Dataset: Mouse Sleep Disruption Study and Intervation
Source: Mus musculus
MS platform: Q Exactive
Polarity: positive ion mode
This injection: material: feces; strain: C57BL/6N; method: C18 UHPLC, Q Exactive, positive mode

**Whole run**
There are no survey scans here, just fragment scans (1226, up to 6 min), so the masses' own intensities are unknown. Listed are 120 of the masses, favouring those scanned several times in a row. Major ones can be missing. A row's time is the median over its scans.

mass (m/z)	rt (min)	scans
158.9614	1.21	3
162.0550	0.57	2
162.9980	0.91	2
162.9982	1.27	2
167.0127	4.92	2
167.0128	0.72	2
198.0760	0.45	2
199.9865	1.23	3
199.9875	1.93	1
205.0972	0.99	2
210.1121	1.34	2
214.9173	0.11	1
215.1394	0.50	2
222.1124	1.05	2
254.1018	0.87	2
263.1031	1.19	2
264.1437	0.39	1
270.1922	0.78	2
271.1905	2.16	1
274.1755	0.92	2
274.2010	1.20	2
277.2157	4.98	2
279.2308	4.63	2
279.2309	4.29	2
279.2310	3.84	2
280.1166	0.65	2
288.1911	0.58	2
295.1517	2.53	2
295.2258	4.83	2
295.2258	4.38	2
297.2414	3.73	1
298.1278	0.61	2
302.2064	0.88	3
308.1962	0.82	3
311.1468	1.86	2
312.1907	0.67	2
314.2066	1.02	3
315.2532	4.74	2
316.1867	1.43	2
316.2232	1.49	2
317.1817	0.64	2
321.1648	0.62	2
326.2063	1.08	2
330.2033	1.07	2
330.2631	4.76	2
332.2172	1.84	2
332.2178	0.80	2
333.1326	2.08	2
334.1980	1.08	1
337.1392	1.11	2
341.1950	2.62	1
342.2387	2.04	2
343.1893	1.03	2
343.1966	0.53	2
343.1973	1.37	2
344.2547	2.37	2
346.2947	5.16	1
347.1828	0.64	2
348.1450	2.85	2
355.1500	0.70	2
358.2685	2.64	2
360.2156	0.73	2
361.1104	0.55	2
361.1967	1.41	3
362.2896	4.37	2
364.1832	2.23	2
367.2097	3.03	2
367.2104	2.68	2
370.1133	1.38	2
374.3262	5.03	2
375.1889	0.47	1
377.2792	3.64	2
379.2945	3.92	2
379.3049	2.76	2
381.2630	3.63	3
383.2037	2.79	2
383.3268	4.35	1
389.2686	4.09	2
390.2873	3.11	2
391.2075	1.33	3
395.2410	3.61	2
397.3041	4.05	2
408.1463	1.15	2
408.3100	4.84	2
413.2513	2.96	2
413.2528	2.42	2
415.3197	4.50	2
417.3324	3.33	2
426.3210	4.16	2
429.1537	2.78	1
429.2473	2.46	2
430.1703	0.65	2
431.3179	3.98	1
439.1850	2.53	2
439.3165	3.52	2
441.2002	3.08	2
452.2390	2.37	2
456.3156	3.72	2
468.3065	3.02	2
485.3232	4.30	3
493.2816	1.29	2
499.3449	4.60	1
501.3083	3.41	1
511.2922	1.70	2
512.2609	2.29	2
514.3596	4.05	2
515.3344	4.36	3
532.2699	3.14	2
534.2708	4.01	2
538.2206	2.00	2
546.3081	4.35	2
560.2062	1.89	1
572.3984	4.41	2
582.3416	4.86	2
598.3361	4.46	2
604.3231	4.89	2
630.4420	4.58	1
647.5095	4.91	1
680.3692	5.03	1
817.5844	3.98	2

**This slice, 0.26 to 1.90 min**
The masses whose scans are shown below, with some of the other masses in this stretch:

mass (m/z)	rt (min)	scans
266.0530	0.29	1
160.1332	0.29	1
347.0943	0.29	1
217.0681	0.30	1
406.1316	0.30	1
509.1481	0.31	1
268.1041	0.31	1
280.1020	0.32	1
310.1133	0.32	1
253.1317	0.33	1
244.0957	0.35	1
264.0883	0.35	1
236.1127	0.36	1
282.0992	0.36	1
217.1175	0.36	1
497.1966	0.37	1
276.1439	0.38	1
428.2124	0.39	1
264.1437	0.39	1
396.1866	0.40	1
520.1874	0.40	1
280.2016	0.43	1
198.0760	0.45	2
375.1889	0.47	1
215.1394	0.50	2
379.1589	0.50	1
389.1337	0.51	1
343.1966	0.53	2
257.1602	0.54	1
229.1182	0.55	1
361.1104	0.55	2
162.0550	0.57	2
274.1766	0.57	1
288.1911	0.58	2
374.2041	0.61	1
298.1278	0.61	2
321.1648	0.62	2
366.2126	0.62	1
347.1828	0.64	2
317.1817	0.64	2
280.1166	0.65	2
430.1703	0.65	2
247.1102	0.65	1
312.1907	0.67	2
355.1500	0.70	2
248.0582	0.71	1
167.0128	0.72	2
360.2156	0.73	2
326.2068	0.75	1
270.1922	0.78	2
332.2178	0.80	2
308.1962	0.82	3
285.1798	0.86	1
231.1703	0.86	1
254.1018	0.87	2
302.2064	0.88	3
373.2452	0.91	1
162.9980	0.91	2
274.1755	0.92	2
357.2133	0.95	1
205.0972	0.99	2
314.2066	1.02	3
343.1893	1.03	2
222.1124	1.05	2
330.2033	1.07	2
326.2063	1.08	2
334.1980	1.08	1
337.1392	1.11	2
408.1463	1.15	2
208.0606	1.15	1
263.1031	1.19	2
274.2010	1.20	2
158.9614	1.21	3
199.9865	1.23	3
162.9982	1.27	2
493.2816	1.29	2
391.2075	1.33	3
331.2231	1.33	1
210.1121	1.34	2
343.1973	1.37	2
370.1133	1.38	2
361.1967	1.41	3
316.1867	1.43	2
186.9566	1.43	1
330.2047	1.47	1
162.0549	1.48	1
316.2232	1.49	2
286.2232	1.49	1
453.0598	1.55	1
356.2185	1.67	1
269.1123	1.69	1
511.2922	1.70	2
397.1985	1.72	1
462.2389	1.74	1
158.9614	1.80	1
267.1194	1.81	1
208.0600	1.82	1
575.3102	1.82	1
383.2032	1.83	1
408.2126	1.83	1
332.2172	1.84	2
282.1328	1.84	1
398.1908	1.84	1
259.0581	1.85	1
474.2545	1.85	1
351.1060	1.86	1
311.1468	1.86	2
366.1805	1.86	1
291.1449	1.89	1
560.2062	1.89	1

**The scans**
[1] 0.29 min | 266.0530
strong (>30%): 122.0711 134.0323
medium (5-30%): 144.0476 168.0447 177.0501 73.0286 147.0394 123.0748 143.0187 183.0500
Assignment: By mass alone: 73.0286 C3H5O2+. No confident formula. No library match.

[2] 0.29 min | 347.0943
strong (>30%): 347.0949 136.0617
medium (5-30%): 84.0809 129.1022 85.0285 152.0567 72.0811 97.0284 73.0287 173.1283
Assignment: By mass alone: 85.0285 C4H5O2+, 84.0809 C5H10N+, 73.0287 C3H5O2+, 72.0811 C4H10N+. No confident formula. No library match.

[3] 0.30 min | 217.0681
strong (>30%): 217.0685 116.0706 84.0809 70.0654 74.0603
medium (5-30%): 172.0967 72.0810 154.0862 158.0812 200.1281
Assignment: By mass alone: 74.0603 C3H8NO+, 70.0654 C4H8N+. No confident formula. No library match.

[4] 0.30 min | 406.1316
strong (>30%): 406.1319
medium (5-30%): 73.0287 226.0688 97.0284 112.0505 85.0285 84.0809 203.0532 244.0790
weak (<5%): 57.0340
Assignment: [M+Na]+ of C14H25NO11; probably Gal.beta.1-4GlcNAc, CC(=O)NC1C(O)OC(CO)C(OC2OC(CO)C(O)C(O)C2O)C1O or a near isomer. Estimated probability 0.73. Class: Organooxygen compounds.
Fragment ions: m/z 406.1319 C14H25NNaO11+ precursor; m/z 244.0790 C8H15NNaO6+ (C6H10O5 lost); m/z 226.0688 C8H13NNaO5+ (C6H12O6 lost); m/z 203.0532 C6H12NaO6+; m/z 97.0284 C5H5O2+; m/z 85.0285 C4H5O2+; m/z 84.0809 C5H10N+; m/z 73.0287 C3H5O2+; m/z 57.0340 C3H5O+

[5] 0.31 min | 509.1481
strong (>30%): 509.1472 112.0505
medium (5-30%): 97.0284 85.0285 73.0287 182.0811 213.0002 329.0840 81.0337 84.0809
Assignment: Neutral losses: C6H12O6 to 329.0840. By mass alone: 85.0285 C4H5O2+, 84.0809 C5H10N+, 73.0287 C3H5O2+. No confident formula. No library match.

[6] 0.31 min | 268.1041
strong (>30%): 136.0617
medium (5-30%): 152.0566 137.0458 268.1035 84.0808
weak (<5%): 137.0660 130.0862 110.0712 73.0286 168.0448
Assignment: Tentatively Adenosine, Nc1ncnc2c1ncn2C1OC(CO)C(O)C1O (C10H13N5O4, [M+H]+). Estimated probability 0.66. Class: Purine nucleosides.
Fragment ions: m/z 268.1035 C10H14N5O4+ precursor; m/z 152.0566 C5H6N5O+ (C5H8O3 lost); m/z 137.0458 C5H5N4O+ (C5H9NO3 lost); m/z 136.0617 C5H6N5+ (C5H8O4 lost); m/z 130.0862 C6H12NO2+ (C4H2N4O2 lost); m/z 110.0712 C5H8N3+ (C5H6N2O4 lost); m/z 84.0808 C5H10N+ (C5H4N4O4 lost)
Chance of each structure for C10H13N5O4 [M+H]+: Adenosine, Nc1ncnc2c1ncn2C1OC(CO)C(O)C1O, p=0.66; not listed, p=0.34

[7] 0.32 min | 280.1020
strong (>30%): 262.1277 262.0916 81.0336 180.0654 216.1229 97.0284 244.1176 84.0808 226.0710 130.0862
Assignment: Likely formula C10H17NO8 ([M+H]+, ion C10H18NO8+). This scan alone may not settle the call. Estimated probability 0.86.
Fragment ions: m/z 262.0916 C10H16NO7+ (H2O lost); m/z 226.0710 C10H12NO5+ (3 H2O lost); m/z 180.0654 C9H10NO3+; m/z 130.0862 C6H12NO2+ (C4H6O6 lost); m/z 97.0284 C5H5O2+ (C5H13NO6 lost); m/z 84.0808 C5H10N+ (C5H8O8 lost); m/z 81.0336 C5H5O+ (C5H13NO7 lost)
Chance of each structure for C10H17NO8 [M+H]+: O=C(O)CCC(NCC1(O)OCC(O)C1O)C(=O)O (in silico), p=0.06; O=C(O)CCC(NCC(=O)C(O)C(O)CO)C(=O)O (in silico), p=0.03; NC(CCC(=O)O)C(=O)OCC1OC(O)C(O)C1O, p=0.03; not listed, p=0.88

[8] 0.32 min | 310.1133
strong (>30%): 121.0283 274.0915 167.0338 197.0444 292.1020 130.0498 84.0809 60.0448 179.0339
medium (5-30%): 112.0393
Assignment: Tentatively N-acetylneuraminate, CC(=O)NC1C(O)CC(O)(C(=O)O)OC1C(O)C(O)CO (C11H19NO9, [M+H]+). Estimated probability 0.62. Class: Organooxygen compounds.
Fragment ions: m/z 292.1020 C11H18NO8+ (H2O lost); m/z 274.0915 C11H16NO7+ (2 H2O lost); m/z 197.0444 C9H9O5+; m/z 179.0339 C9H7O4+; m/z 167.0338 C8H7O4+; m/z 130.0498 C5H8NO3+ (C6H12O6 lost); m/z 121.0283 C7H5O2+; m/z 112.0393 C5H6NO2+ (C6H14O7 lost); m/z 84.0809 C5H10N+; m/z 60.0448 C2H6NO+
Chance of each structure for C11H19NO9 [M+H]+: N-acetylneuraminate, CC(=O)NC1C(O)CC(O)(C(=O)O)OC1C(O)C(O)CO, p=0.62; Aceneuramic acid, CC(=O)NC(C(O)CC(=O)C(=O)O)C(O)C(O)C(O)CO, p=0.08; CC(=O)NC(C(O)C(O)CO)C1OC(O)(C(=O)O)CC1O, p=0.04; CC(=O)NC1C(O)CC2(OC1C(O)C(O)CO)OC2(O)O, p=0.03; not listed, p=0.23

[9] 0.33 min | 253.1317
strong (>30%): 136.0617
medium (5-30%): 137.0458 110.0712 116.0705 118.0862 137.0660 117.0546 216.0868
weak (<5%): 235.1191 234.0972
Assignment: By mass alone: 118.0862 C5H12NO2+, 117.0546 C5H9O3+, 116.0705 C5H10NO2+. No confident formula. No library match.

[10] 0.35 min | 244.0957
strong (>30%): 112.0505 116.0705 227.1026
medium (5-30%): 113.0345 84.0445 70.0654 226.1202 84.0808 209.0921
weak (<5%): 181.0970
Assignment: By mass alone: 116.0705 C5H10NO2+, 84.0808 C5H10N+, 84.0445 C4H6NO+, 70.0654 C4H8N+. No confident formula. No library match.

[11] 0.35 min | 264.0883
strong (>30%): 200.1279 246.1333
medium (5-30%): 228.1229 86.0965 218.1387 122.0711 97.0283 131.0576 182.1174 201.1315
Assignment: By mass alone: 86.0965 C5H12N+. No confident formula. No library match.

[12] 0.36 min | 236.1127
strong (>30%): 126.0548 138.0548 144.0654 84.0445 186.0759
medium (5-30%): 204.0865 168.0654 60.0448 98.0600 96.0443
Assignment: [M+H]+ of C9H17NO6; probably Methyl 2-acetamido-2-deoxy-glucopyranoside, COC1OC(CO)C(O)C(O)C1NC(C)=O or a near isomer. Estimated probability 0.84. Class: Organooxygen compounds.
Fragment ions: m/z 204.0865 C8H14NO5+ (CH4O lost); m/z 186.0759 C8H12NO4+; m/z 168.0654 C8H10NO3+; m/z 144.0654 C6H10NO3+ (C3H8O3 lost); m/z 138.0548 C7H8NO2+; m/z 126.0548 C6H8NO2+; m/z 98.0600 C5H8NO+ (C4H10O5 lost); m/z 96.0443 C5H6NO+; m/z 84.0445 C4H6NO+ (C5H12O5 lost); m/z 60.0448 C2H6NO+ (C7H12O5 lost)
Chance of each structure for C9H17NO6 [M+H]+: Methyl 2-acetamido-2-deoxy-glucopyranoside, COC1OC(CO)C(O)C(O)C1NC(C)=O, p=0.30; COC1OC(CO)C(O)C(NC(C)=O)C1O, p=0.04; COC1OC(C(O)CO)C(O)C1NC(C)=O, p=0.03; not listed, p=0.63

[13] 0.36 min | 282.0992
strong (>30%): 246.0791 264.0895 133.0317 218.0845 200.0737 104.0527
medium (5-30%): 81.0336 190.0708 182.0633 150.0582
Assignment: Likely formula C10H19NO6S ([M+H]+, ion C10H20NO6S+). Estimated probability 0.85.
Fragment ions: m/z 264.0895 C10H18NO5S+ (H2O lost); m/z 246.0791 C10H16NO4S+ (2 H2O lost); m/z 218.0845 C9H16NO3S+ (CH2O2 + H2O lost); m/z 200.0737 C9H14NO2S+; m/z 190.0708 C7H12NO5+ (C3H8OS lost); m/z 182.0633 C9H12NOS+; m/z 150.0582 C5H12NO2S+ (C5H8O4 lost); m/z 133.0317 C5H9O2S+ (C5H11NO4 lost); m/z 104.0527 C4H10NS+ (C6H10O6 lost); m/z 81.0336 C5H5O+
Chance of each structure for C10H19NO6S [M+H]+: CSCCC(NCC(=O)C(O)C(O)CO)C(=O)O, p=0.12; not listed, p=0.88

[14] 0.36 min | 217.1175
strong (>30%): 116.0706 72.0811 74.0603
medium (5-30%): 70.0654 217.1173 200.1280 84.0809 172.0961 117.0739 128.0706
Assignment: Likely formula C9H16N2O4 ([M+H]+, ion C9H17N2O4+). Estimated probability 0.97. Class: Carboxylic acids and derivatives.
Fragment ions: m/z 217.1173 C9H17N2O4+ precursor; m/z 172.0961 C8H14NO3+ (CH3NO lost); m/z 128.0706 C6H10NO2+ (C3H7NO2 lost); m/z 116.0706 C5H10NO2+ (C4H7NO2 lost); m/z 84.0809 C5H10N+ (C4H7NO4 lost); m/z 74.0603 C3H8NO+ (C6H9NO3 lost); m/z 72.0811 C4H10N+ (C5H7NO4 lost); m/z 70.0654 C4H8N+ (C5H9NO4 lost)

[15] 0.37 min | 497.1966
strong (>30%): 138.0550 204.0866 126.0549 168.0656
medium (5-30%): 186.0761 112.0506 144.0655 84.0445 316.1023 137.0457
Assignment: [M+H]+ of C19H32N2O13; probably (NAG)(NAM)-None, CC(=O)NC1C(OC2C(CO)OC(O)C(NC(C)=O)C2OC(C)C(=O)O)OC(CO)C(O)C1O or a near isomer. Estimated probability 0.75.
Fragment ions: m/z 316.1023 C13H18NO8+ (C6H15NO5 lost); m/z 204.0866 C8H14NO5+; m/z 186.0761 C8H12NO4+; m/z 168.0656 C8H10NO3+; m/z 144.0655 C6H10NO3+; m/z 138.0550 C7H8NO2+; m/z 126.0549 C6H8NO2+; m/z 84.0445 C4H6NO+
Chance of each structure for C19H32N2O13 [M+H]+: (NAG)(NAM)-None, CC(=O)NC1C(OC2C(CO)OC(O)C(NC(C)=O)C2OC(C)C(=O)O)OC(CO)C(O)C1O, p=0.23; beta-MurNAc-(1->4)-GlcpNAc, CC(=O)NC1C(O)OC(CO)C(OC2OC(CO)C(O)C(OC(C)C(=O)O)C2NC(C)=O)C1O, p=0.15; not listed, p=0.62

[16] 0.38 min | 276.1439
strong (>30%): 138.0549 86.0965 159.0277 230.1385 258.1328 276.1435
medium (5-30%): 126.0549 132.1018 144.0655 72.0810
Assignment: Best ion formula, uncertain: C12H22NO6+. This scan alone may not settle the call. Estimated probability 0.78.
Fragment ions: m/z 276.1435 C12H22NO6+ precursor; m/z 258.1328 C12H20NO5+ (H2O lost); m/z 230.1385 C11H20NO4+ (CH2O2 lost); m/z 159.0277 C6H7O5+ (C6H15NO lost); m/z 144.0655 C6H10NO3+ (C6H12O3 lost); m/z 138.0549 C7H8NO2+; m/z 132.1018 C6H14NO2+ (C6H8O4 lost); m/z 126.0549 C6H8NO2+ (C6H14O4 lost); m/z 86.0965 C5H12N+ (C7H10O6 lost); m/z 72.0810 C4H10N+

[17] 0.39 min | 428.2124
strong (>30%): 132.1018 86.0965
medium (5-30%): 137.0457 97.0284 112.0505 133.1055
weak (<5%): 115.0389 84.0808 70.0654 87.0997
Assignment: Best ion formula, uncertain: C17H34NO11+. This spectrum alone may not be enough to confirm it. Estimated probability 0.53.
Fragment ions: m/z 115.0389 C5H7O3+; m/z 97.0284 C5H5O2+

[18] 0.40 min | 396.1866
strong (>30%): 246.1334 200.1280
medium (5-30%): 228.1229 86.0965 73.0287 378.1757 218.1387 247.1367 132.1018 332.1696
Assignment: Likely formula C16H29NO10 ([M+H]+, ion C16H30NO10+). Estimated probability 0.80.
Fragment ions: m/z 378.1757 C16H28NO9+ (H2O lost); m/z 332.1696 C15H26NO7+ (CH2O2 + H2O lost); m/z 246.1334 C11H20NO5+ (C5H10O5 lost); m/z 228.1229 C11H18NO4+ (C5H12O6 lost); m/z 218.1387 C10H20NO4+ (C6H10O6 lost); m/z 200.1280 C10H18NO3+ (C6H12O7 lost); m/z 132.1018 C6H14NO2+; m/z 86.0965 C5H12N+; m/z 73.0287 C3H5O2+

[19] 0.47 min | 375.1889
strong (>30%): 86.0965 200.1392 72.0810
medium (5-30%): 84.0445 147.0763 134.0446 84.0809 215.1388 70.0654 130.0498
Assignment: [M+H]+ of C15H26N4O7; a weak lead is Leu-Asp-Gln, CC(C)CC(N)C(=O)NC(CC(=O)O)C(=O)NC(CCC(N)=O)C(=O)O or something close to it. Estimated probability 0.52.
Fragment ions: m/z 215.1388 C10H19N2O3+ (C5H8N2O4 lost); m/z 200.1392 C9H18N3O2+ (C6H9NO5 lost); m/z 147.0763 C5H11N2O3+; m/z 134.0446 C4H8NO4+; m/z 130.0498 C5H8NO3+; m/z 86.0965 C5H12N+; m/z 84.0809 C5H10N+; m/z 84.0445 C4H6NO+; m/z 72.0810 C4H10N+; m/z 70.0654 C4H8N+

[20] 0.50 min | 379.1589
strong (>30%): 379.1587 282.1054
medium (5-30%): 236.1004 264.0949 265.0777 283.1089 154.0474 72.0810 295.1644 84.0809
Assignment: Likely formula C15H24N4O6 ([M+Na]+, ion C15H24N4NaO6+). Estimated probability 0.96.
Fragment ions: m/z 379.1587 C15H24N4NaO6+ precursor; m/z 282.1054 C10H17N3NaO5+ (C5H7NO lost); m/z 265.0777 C10H14N2NaO5+ (C5H10N2O lost); m/z 264.0949 C10H15N3NaO4+ (C5H9NO2 lost); m/z 236.1004 C9H15N3NaO3+ (C6H9NO3 lost); m/z 154.0474 C5H9NNaO3+; m/z 84.0809 C5H10N+; m/z 72.0810 C4H10N+

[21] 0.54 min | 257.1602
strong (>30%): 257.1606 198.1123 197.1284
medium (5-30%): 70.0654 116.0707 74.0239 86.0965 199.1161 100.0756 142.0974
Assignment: Likely formula C11H20N4O3 ([M+H]+, ion C11H21N4O3+). Estimated probability 0.94. Class: Carboxylic acids and derivatives.
Fragment ions: m/z 257.1606 C11H21N4O3+ precursor; m/z 198.1123 C10H16NO3+ (CH5N3 lost); m/z 197.1284 C10H17N2O2+ (CH4N2O lost); m/z 142.0974 C6H12N3O+ (C5H9NO2 lost); m/z 116.0707 C5H10NO2+ (C6H11N3O lost); m/z 100.0756 C5H10NO+ (C6H11N3O2 lost); m/z 86.0965 C5H12N+ (C6H9N3O3 lost); m/z 74.0239 C2H4NO2+ (C9H17N3O lost); m/z 70.0654 C4H8N+ (C7H13N3O3 lost)
Chance of each structure for C11H20N4O3 [M+H]+: N=C(N)NCCCCC(=O)N1CCCC1C(=O)O (in silico), p=0.20; not listed, p=0.80

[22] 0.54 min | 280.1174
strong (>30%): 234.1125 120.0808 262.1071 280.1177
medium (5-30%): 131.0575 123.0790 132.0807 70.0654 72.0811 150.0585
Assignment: The ion is C14H18NO5+. Possibly formed in the source. Estimated probability 0.95.
Fragment ions: m/z 280.1177 C14H18NO5+ precursor; m/z 262.1071 C14H16NO4+ (H2O lost); m/z 234.1125 C13H16NO3+ (CH2O2 lost); m/z 132.0807 C9H10N+ (C5H8O5 lost); m/z 120.0808 C8H10N+ (C6H8O5 lost); m/z 72.0811 C4H10N+; m/z 70.0654 C4H8N+

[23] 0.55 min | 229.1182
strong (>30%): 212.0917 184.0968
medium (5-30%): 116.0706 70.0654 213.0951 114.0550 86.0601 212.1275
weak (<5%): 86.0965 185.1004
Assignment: The ion is C10H17N2O4+. Estimated probability 1.00. Class: Carboxylic acids and derivatives.
Fragment ions: m/z 212.0917 C10H14NO4+ (NH3 lost); m/z 184.0968 C9H14NO3+ (CH3NO lost); m/z 116.0706 C5H10NO2+ (C5H7NO2 lost); m/z 114.0550 C5H8NO2+ (C5H9NO2 lost); m/z 86.0601 C4H8NO+ (C6H9NO3 lost); m/z 70.0654 C4H8N+ (C6H9NO4 lost)

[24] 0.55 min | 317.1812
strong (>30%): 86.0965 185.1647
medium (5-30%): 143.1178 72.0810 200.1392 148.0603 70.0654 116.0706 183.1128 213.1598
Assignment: Likely formula C13H24N4O5 ([M+H]+, ion C13H25N4O5+). Estimated probability 0.97.
Fragment ions: m/z 213.1598 C11H21N2O2+ (C2H4N2O3 lost); m/z 200.1392 C9H18N3O2+ (C4H7NO3 lost); m/z 185.1647 C10H21N2O+ (C3H4N2O4 lost); m/z 183.1128 C9H15N2O2+ (C4H10N2O3 lost); m/z 148.0603 C5H10NO4+ (C8H15N3O lost); m/z 143.1178 C7H15N2O+ (C6H10N2O4 lost); m/z 116.0706 C5H10NO2+; m/z 86.0965 C5H12N+; m/z 72.0810 C4H10N+; m/z 70.0654 C4H8N+

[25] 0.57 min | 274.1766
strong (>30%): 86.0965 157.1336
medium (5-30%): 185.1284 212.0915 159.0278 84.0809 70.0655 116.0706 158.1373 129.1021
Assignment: Likely formula C12H23N3O4 ([M+H]+, ion C12H24N3O4+). Estimated probability 0.93.
Fragment ions: m/z 185.1284 C9H17N2O2+ (C3H7NO2 lost); m/z 157.1336 C8H17N2O+ (C4H7NO3 lost); m/z 129.1021 C6H13N2O+ (C6H11NO3 lost); m/z 116.0706 C5H10NO2+ (C7H14N2O2 lost); m/z 86.0965 C5H12N+ (C7H12N2O4 lost); m/z 84.0809 C5H10N+ (C7H14N2O4 lost); m/z 70.0655 C4H8N+
Chance of each structure for C12H23N3O4 [M+H]+: Ile-Ala-Ala, CCC(C)C(N)C(=O)NC(C)C(=O)NC(C)C(=O)O, p=0.13; Leu-Ala-Ala, CC(C)CC(N)C(=O)NC(C)C(=O)NC(C)C(=O)O, p=0.07; Ala-Ile-Ala, CCC(C)C(NC(=O)C(C)N)C(=O)NC(C)C(=O)O, p=0.05; Ala-Leu-Ala, CC(C)CC(NC(=O)C(C)N)C(=O)NC(C)C(=O)O, p=0.03; not listed, p=0.72

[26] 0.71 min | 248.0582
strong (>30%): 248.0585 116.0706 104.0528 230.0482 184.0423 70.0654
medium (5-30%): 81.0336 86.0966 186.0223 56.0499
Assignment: The ion is C9H14NO5S+. Estimated probability 0.99.
Fragment ions: m/z 248.0585 C9H14NO5S+ precursor; m/z 230.0482 C9H12NO4S+ (H2O lost); m/z 186.0223 C7H8NO3S+ (C2H6O2 lost); m/z 184.0423 C8H10NO2S+ (CH2O2 + H2O lost); m/z 116.0706 C5H10NO2+ (C4H4O3S lost); m/z 104.0528 C4H10NS+ (C5H4O5 lost); m/z 86.0966 C5H12N+ (C4H2O5S lost); m/z 81.0336 C5H5O+ (C4H9NO4S lost); m/z 70.0654 C4H8N+ (C5H6O5S lost); m/z 56.0499 C3H6N+ (C6H8O5S lost)

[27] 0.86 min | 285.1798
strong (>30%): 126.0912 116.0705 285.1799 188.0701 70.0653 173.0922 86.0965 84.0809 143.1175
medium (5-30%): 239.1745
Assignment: Likely formula C14H24N2O4 ([M+H]+, ion C14H25N2O4+). Estimated probability 0.90.
Fragment ions: m/z 285.1799 C14H25N2O4+ precursor; m/z 239.1745 C13H23N2O2+ (CH2O2 lost); m/z 173.0922 C7H13N2O3+ (C7H12O lost); m/z 143.1175 C7H15N2O+ (C7H10O3 lost); m/z 126.0912 C7H12NO+ (C7H13NO3 lost); m/z 116.0705 C5H10NO2+ (C9H15NO2 lost); m/z 86.0965 C5H12N+ (C9H13NO4 lost); m/z 84.0809 C5H10N+; m/z 70.0653 C4H8N+

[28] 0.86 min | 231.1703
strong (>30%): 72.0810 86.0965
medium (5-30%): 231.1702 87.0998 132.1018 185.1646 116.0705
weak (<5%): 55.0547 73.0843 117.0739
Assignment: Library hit: ValylIsoleucine; C11H22N2O3; [M+H]+; CCC(C)C(NC(=O)C(N)C(C)C)C(=O)O. The isomer Leucylvaline (CC(C)CC(N)C(=O)NC(C(=O)O)C(C)C) fits about as well.
Fragment ions: m/z 231.1702 C11H23N2O3+ precursor; m/z 185.1646 C10H21N2O+ (CH2O2 lost); m/z 132.1018 C6H14NO2+ (C5H9NO lost); m/z 116.0705 C5H10NO2+ (C6H13NO lost); m/z 86.0965 C5H12N+ (C6H11NO3 lost); m/z 72.0810 C4H10N+ (C7H13NO3 lost); m/z 55.0547 C4H7+ (C7H16N2O3 lost)

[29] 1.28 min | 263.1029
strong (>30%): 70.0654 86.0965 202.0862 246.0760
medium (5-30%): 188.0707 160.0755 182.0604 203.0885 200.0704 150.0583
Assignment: Likely formula C13H14N2O4 ([M+H]+, ion C13H15N2O4+). Estimated probability 0.90.
Fragment ions: m/z 246.0760 C13H12NO4+ (NH3 lost); m/z 202.0862 C12H12NO2+ (CH3NO2 lost); m/z 200.0704 C12H10NO2+ (CH5NO2 lost); m/z 188.0707 C11H10NO2+ (C2H5NO2 lost); m/z 182.0604 C12H8NO+; m/z 160.0755 C10H10NO+ (C3H5NO3 lost); m/z 70.0654 C4H8N+ (C9H7NO4 lost)

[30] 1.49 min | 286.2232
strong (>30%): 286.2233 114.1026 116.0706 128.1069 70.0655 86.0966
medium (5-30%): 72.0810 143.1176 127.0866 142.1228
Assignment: Likely formula C13H27N5O2 ([M+H]+, ion C13H28N5O2+). Estimated probability 0.71. Class: Carboxylic acids and derivatives.
Fragment ions: m/z 286.2233 C13H28N5O2+ precursor; m/z 143.1176 C7H15N2O+ (C6H13N3O lost); m/z 142.1228 C8H16NO+ (C5H12N4O lost); m/z 128.1069 C7H14NO+ (C6H14N4O lost); m/z 127.0866 C6H11N2O+ (C7H17N3O lost); m/z 116.0706 C5H10NO2+ (C8H18N4 lost); m/z 114.1026 C5H12N3+ (C8H16N2O2 lost); m/z 86.0966 C5H12N+; m/z 72.0810 C4H10N+; m/z 70.0655 C4H8N+

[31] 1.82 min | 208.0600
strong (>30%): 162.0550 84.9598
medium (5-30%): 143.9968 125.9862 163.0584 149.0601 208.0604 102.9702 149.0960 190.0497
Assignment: Probably not a sample metabolite as such: calcium adduct ion, CaC4H14N3O4+. Estimated probability 0.60.

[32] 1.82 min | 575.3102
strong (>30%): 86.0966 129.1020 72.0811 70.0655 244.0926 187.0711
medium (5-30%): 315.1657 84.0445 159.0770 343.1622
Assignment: By mass alone: 86.0966 C5H12N+, 84.0445 C4H6NO+, 72.0811 C4H10N+, 70.0655 C4H8N+. No confident formula. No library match.

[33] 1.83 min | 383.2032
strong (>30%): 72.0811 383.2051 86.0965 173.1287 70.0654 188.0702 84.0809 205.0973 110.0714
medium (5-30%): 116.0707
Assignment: By mass alone: 116.0707 C5H10NO2+, 86.0965 C5H12N+, 84.0809 C5H10N+, 72.0811 C4H10N+, 70.0654 C4H8N+. No confident formula. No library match.

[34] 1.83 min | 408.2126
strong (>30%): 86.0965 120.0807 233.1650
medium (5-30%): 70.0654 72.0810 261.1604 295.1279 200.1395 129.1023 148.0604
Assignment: Likely formula C20H29N3O6 ([M+H]+, ion C20H30N3O6+). Estimated probability 0.99. Class: Polypeptides.
Fragment ions: m/z 295.1279 C14H19N2O5+ (C6H11NO lost); m/z 261.1604 C15H21N2O2+ (C5H9NO4 lost); m/z 233.1650 C14H21N2O+ (C6H9NO5 lost); m/z 200.1395 C9H18N3O2+; m/z 148.0604 C5H10NO4+; m/z 129.1023 C6H13N2O+; m/z 120.0807 C8H10N+; m/z 86.0965 C5H12N+; m/z 72.0810 C4H10N+; m/z 70.0654 C4H8N+
Chance of each structure for C20H29N3O6 [M+H]+: Ile-Phe-Glu, CCC(C)C(N)C(=O)NC(Cc1ccccc1)C(=O)NC(CCC(=O)O)C(=O)O, p=0.17; Leu-Phe-Glu, CC(C)CC(N)C(=O)NC(Cc1ccccc1)C(=O)NC(CCC(=O)O)C(=O)O, p=0.12; not listed, p=0.71

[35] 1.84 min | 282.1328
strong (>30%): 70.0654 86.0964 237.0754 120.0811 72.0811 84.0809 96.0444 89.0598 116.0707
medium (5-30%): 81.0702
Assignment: Likely formula C14H19NO5 ([M+H]+, ion C14H20NO5+). This scan alone may not settle the call. Estimated probability 0.72.
Fragment ions: m/z 237.0754 C12H13O5+ (C2H7N lost); m/z 120.0811 C8H10N+ (C6H10O5 lost); m/z 116.0707 C5H10NO2+ (C9H10O3 lost); m/z 96.0444 C5H6NO+ (C9H14O4 lost); m/z 89.0598 C4H9O2+ (C10H11NO3 lost); m/z 86.0964 C5H12N+ (C9H8O5 lost); m/z 84.0809 C5H10N+ (C9H10O5 lost); m/z 81.0702 C6H9+; m/z 72.0811 C4H10N+; m/z 70.0654 C4H8N+

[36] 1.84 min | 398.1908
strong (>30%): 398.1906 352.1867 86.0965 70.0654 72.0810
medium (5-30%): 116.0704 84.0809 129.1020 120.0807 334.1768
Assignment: Best ion formula, uncertain: C18H28N3O7+. Estimated probability 0.72.
Fragment ions: m/z 398.1906 C18H28N3O7+ precursor; m/z 352.1867 C17H26N3O5+ (CH2O2 lost); m/z 334.1768 C17H24N3O4+ (CH2O2 + H2O lost); m/z 129.1020 C6H13N2O+; m/z 120.0807 C8H10N+; m/z 116.0704 C5H10NO2+; m/z 86.0965 C5H12N+; m/z 84.0809 C5H10N+; m/z 72.0810 C4H10N+; m/z 70.0654 C4H8N+

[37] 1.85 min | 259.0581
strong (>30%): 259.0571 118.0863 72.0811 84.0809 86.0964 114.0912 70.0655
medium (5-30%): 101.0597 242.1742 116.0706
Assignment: By mass alone: 118.0863 C5H12NO2+, 116.0706 C5H10NO2+, 84.0809 C5H10N+, 72.0811 C4H10N+, 70.0655 C4H8N+. No confident formula. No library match.

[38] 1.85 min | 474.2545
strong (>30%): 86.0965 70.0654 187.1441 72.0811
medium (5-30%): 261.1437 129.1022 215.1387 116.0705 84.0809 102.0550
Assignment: Best ion formula, uncertain: C20H36N5O8+. Estimated probability 0.75.
Fragment ions: m/z 261.1437 C11H21N2O5+; m/z 215.1387 C10H19N2O3+; m/z 187.1441 C9H19N2O2+; m/z 129.1022 C6H13N2O+; m/z 116.0705 C5H10NO2+; m/z 102.0550 C4H8NO2+; m/z 86.0965 C5H12N+; m/z 84.0809 C5H10N+; m/z 72.0811 C4H10N+; m/z 70.0654 C4H8N+

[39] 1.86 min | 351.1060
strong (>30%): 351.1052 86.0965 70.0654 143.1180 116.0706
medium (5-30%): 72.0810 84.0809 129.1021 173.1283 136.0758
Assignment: By mass alone: 116.0706 C5H10NO2+, 86.0965 C5H12N+, 84.0809 C5H10N+, 72.0810 C4H10N+, 70.0654 C4H8N+. Formula candidates: C11H20N4O7P+ 0.12. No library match.

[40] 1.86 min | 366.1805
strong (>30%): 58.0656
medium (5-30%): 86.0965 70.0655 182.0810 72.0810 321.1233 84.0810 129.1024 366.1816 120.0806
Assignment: Neutral losses: C2H7N to 321.1233. Formula candidates: C21H24N3O3+ 0.52. Top candidate: [M+H]+ of C21H23N3O3. Under C21H24N3O3+: fragment formulas: 321.1233 C19H17N2O3+, 182.0810 C9H12NO3+, 129.1024 C6H13N2O+, 120.0806 C8H10N+, 86.0965 C5H12N+, 84.0810 C5H10N+, 72.0810 C4H10N+, 70.0655 C4H8N+, 58.0656 C3H8N+. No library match.

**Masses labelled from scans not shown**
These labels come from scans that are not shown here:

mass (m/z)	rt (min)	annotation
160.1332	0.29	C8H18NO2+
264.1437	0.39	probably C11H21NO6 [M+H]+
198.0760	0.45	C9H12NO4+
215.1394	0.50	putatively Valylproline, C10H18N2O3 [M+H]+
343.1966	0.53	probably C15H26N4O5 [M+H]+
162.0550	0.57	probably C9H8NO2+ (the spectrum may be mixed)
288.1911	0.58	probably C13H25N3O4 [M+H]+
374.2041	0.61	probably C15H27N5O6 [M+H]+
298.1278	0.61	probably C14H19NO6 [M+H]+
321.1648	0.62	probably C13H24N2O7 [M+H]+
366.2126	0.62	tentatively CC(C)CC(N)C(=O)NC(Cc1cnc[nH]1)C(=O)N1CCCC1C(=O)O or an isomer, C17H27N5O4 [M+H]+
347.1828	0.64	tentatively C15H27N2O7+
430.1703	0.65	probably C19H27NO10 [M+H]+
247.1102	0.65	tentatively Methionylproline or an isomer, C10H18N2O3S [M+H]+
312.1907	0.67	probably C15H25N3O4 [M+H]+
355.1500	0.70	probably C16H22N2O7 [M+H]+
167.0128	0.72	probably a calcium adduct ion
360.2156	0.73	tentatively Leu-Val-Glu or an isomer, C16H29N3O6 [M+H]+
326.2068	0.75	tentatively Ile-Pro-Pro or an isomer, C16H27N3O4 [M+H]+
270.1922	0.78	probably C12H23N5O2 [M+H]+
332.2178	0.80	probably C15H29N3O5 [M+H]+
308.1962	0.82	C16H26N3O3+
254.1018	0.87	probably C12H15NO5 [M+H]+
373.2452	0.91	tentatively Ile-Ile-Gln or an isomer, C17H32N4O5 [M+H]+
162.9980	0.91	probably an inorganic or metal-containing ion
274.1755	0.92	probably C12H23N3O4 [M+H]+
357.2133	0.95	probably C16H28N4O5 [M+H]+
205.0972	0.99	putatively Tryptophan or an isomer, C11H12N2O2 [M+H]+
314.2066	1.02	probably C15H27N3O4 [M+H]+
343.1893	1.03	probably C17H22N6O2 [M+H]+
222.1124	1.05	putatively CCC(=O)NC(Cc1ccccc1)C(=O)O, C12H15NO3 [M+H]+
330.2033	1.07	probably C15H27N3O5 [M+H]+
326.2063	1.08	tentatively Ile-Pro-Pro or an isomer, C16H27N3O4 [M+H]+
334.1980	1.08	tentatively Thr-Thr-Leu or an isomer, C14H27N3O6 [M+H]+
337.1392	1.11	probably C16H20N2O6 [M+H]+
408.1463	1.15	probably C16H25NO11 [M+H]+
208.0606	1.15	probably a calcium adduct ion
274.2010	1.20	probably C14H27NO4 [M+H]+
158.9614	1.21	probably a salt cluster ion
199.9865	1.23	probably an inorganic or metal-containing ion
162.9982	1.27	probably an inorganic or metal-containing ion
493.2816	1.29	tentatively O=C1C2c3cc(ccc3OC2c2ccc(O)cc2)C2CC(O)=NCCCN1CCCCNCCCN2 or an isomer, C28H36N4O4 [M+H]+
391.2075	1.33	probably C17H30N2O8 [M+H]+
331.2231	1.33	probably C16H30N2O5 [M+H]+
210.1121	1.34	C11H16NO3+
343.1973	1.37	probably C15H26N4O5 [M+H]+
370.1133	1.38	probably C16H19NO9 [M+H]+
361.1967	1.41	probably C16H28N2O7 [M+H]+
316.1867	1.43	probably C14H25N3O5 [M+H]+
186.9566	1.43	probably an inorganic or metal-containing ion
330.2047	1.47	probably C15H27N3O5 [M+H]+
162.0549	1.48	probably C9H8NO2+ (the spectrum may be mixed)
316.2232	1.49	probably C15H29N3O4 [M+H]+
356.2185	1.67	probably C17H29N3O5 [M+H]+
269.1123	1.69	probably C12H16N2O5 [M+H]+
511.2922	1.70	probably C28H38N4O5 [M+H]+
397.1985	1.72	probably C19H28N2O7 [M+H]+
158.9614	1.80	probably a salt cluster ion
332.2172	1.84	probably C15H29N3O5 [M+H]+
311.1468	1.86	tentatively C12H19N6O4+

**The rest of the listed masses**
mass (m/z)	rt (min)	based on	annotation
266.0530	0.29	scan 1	unknown
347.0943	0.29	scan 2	unknown
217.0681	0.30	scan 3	unknown
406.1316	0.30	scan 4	likely Gal.beta.1-4GlcNAc or an isomer, C14H25NO11 [M+Na]+
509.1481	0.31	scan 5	unknown
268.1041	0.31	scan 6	tentatively Adenosine, C10H13N5O4 [M+H]+
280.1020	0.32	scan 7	probably C10H17NO8 [M+H]+
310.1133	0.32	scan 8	tentatively N-acetylneuraminate, C11H19NO9 [M+H]+
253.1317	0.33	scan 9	unknown
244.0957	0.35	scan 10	unknown
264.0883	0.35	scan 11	unknown
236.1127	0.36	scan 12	likely Methyl 2-acetamido-2-deoxy-glucopyranoside or an isomer, C9H17NO6 [M+H]+
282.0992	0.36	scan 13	probably C10H19NO6S [M+H]+
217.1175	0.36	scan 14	probably C9H16N2O4 [M+H]+
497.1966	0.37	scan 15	likely (NAG)(NAM)-None or an isomer, C19H32N2O13 [M+H]+
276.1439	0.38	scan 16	tentatively C12H22NO6+
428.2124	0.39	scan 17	tentatively C17H34NO11+
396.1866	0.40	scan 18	probably C16H29NO10 [M+H]+
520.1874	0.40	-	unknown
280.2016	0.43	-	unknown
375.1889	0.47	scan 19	tentatively Leu-Asp-Gln or an isomer, C15H26N4O7 [M+H]+
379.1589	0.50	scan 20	probably C15H24N4O6 [M+Na]+
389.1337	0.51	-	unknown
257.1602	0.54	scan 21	probably C11H20N4O3 [M+H]+
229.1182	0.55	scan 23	C10H17N2O4+
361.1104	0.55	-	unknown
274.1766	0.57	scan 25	probably C12H23N3O4 [M+H]+
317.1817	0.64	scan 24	probably C13H24N4O5 [M+H]+
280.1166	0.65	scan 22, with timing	probably [M+H-H2O]+ of the molecule that gives 298.1278 (C14H19NO6)
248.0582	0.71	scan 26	C9H14NO5S+
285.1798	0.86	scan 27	probably C14H24N2O4 [M+H]+
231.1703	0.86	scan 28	putatively ValylIsoleucine or an isomer, C11H22N2O3 [M+H]+
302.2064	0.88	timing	probably [M+NH4]+ of the molecule that gives 285.1798 (C14H24N2O4)
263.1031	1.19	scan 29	probably C13H14N2O4 [M+H]+
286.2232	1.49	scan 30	probably C13H27N5O2 [M+H]+
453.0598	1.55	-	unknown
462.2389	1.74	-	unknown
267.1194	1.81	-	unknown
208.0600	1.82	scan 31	probably a calcium adduct ion
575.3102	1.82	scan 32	unknown
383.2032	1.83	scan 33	unknown
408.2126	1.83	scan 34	probably C20H29N3O6 [M+H]+
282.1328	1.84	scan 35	probably C14H19NO5 [M+H]+
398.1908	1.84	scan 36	tentatively C18H28N3O7+
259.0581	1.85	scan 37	unknown
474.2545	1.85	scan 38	tentatively C20H36N5O8+
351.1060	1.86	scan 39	unknown
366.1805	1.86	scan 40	unknown
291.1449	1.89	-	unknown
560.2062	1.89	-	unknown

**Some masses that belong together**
- At 0.61 min, 2 masses probably come from one molecule, C14H19NO6: 298.1278 [M+H]+ and 280.1166 [M+H-H2O]+.
- At 0.86 min, 2 masses probably come from one molecule, C14H24N2O4: 285.1798 [M+H]+ and 302.2064 [M+NH4]+.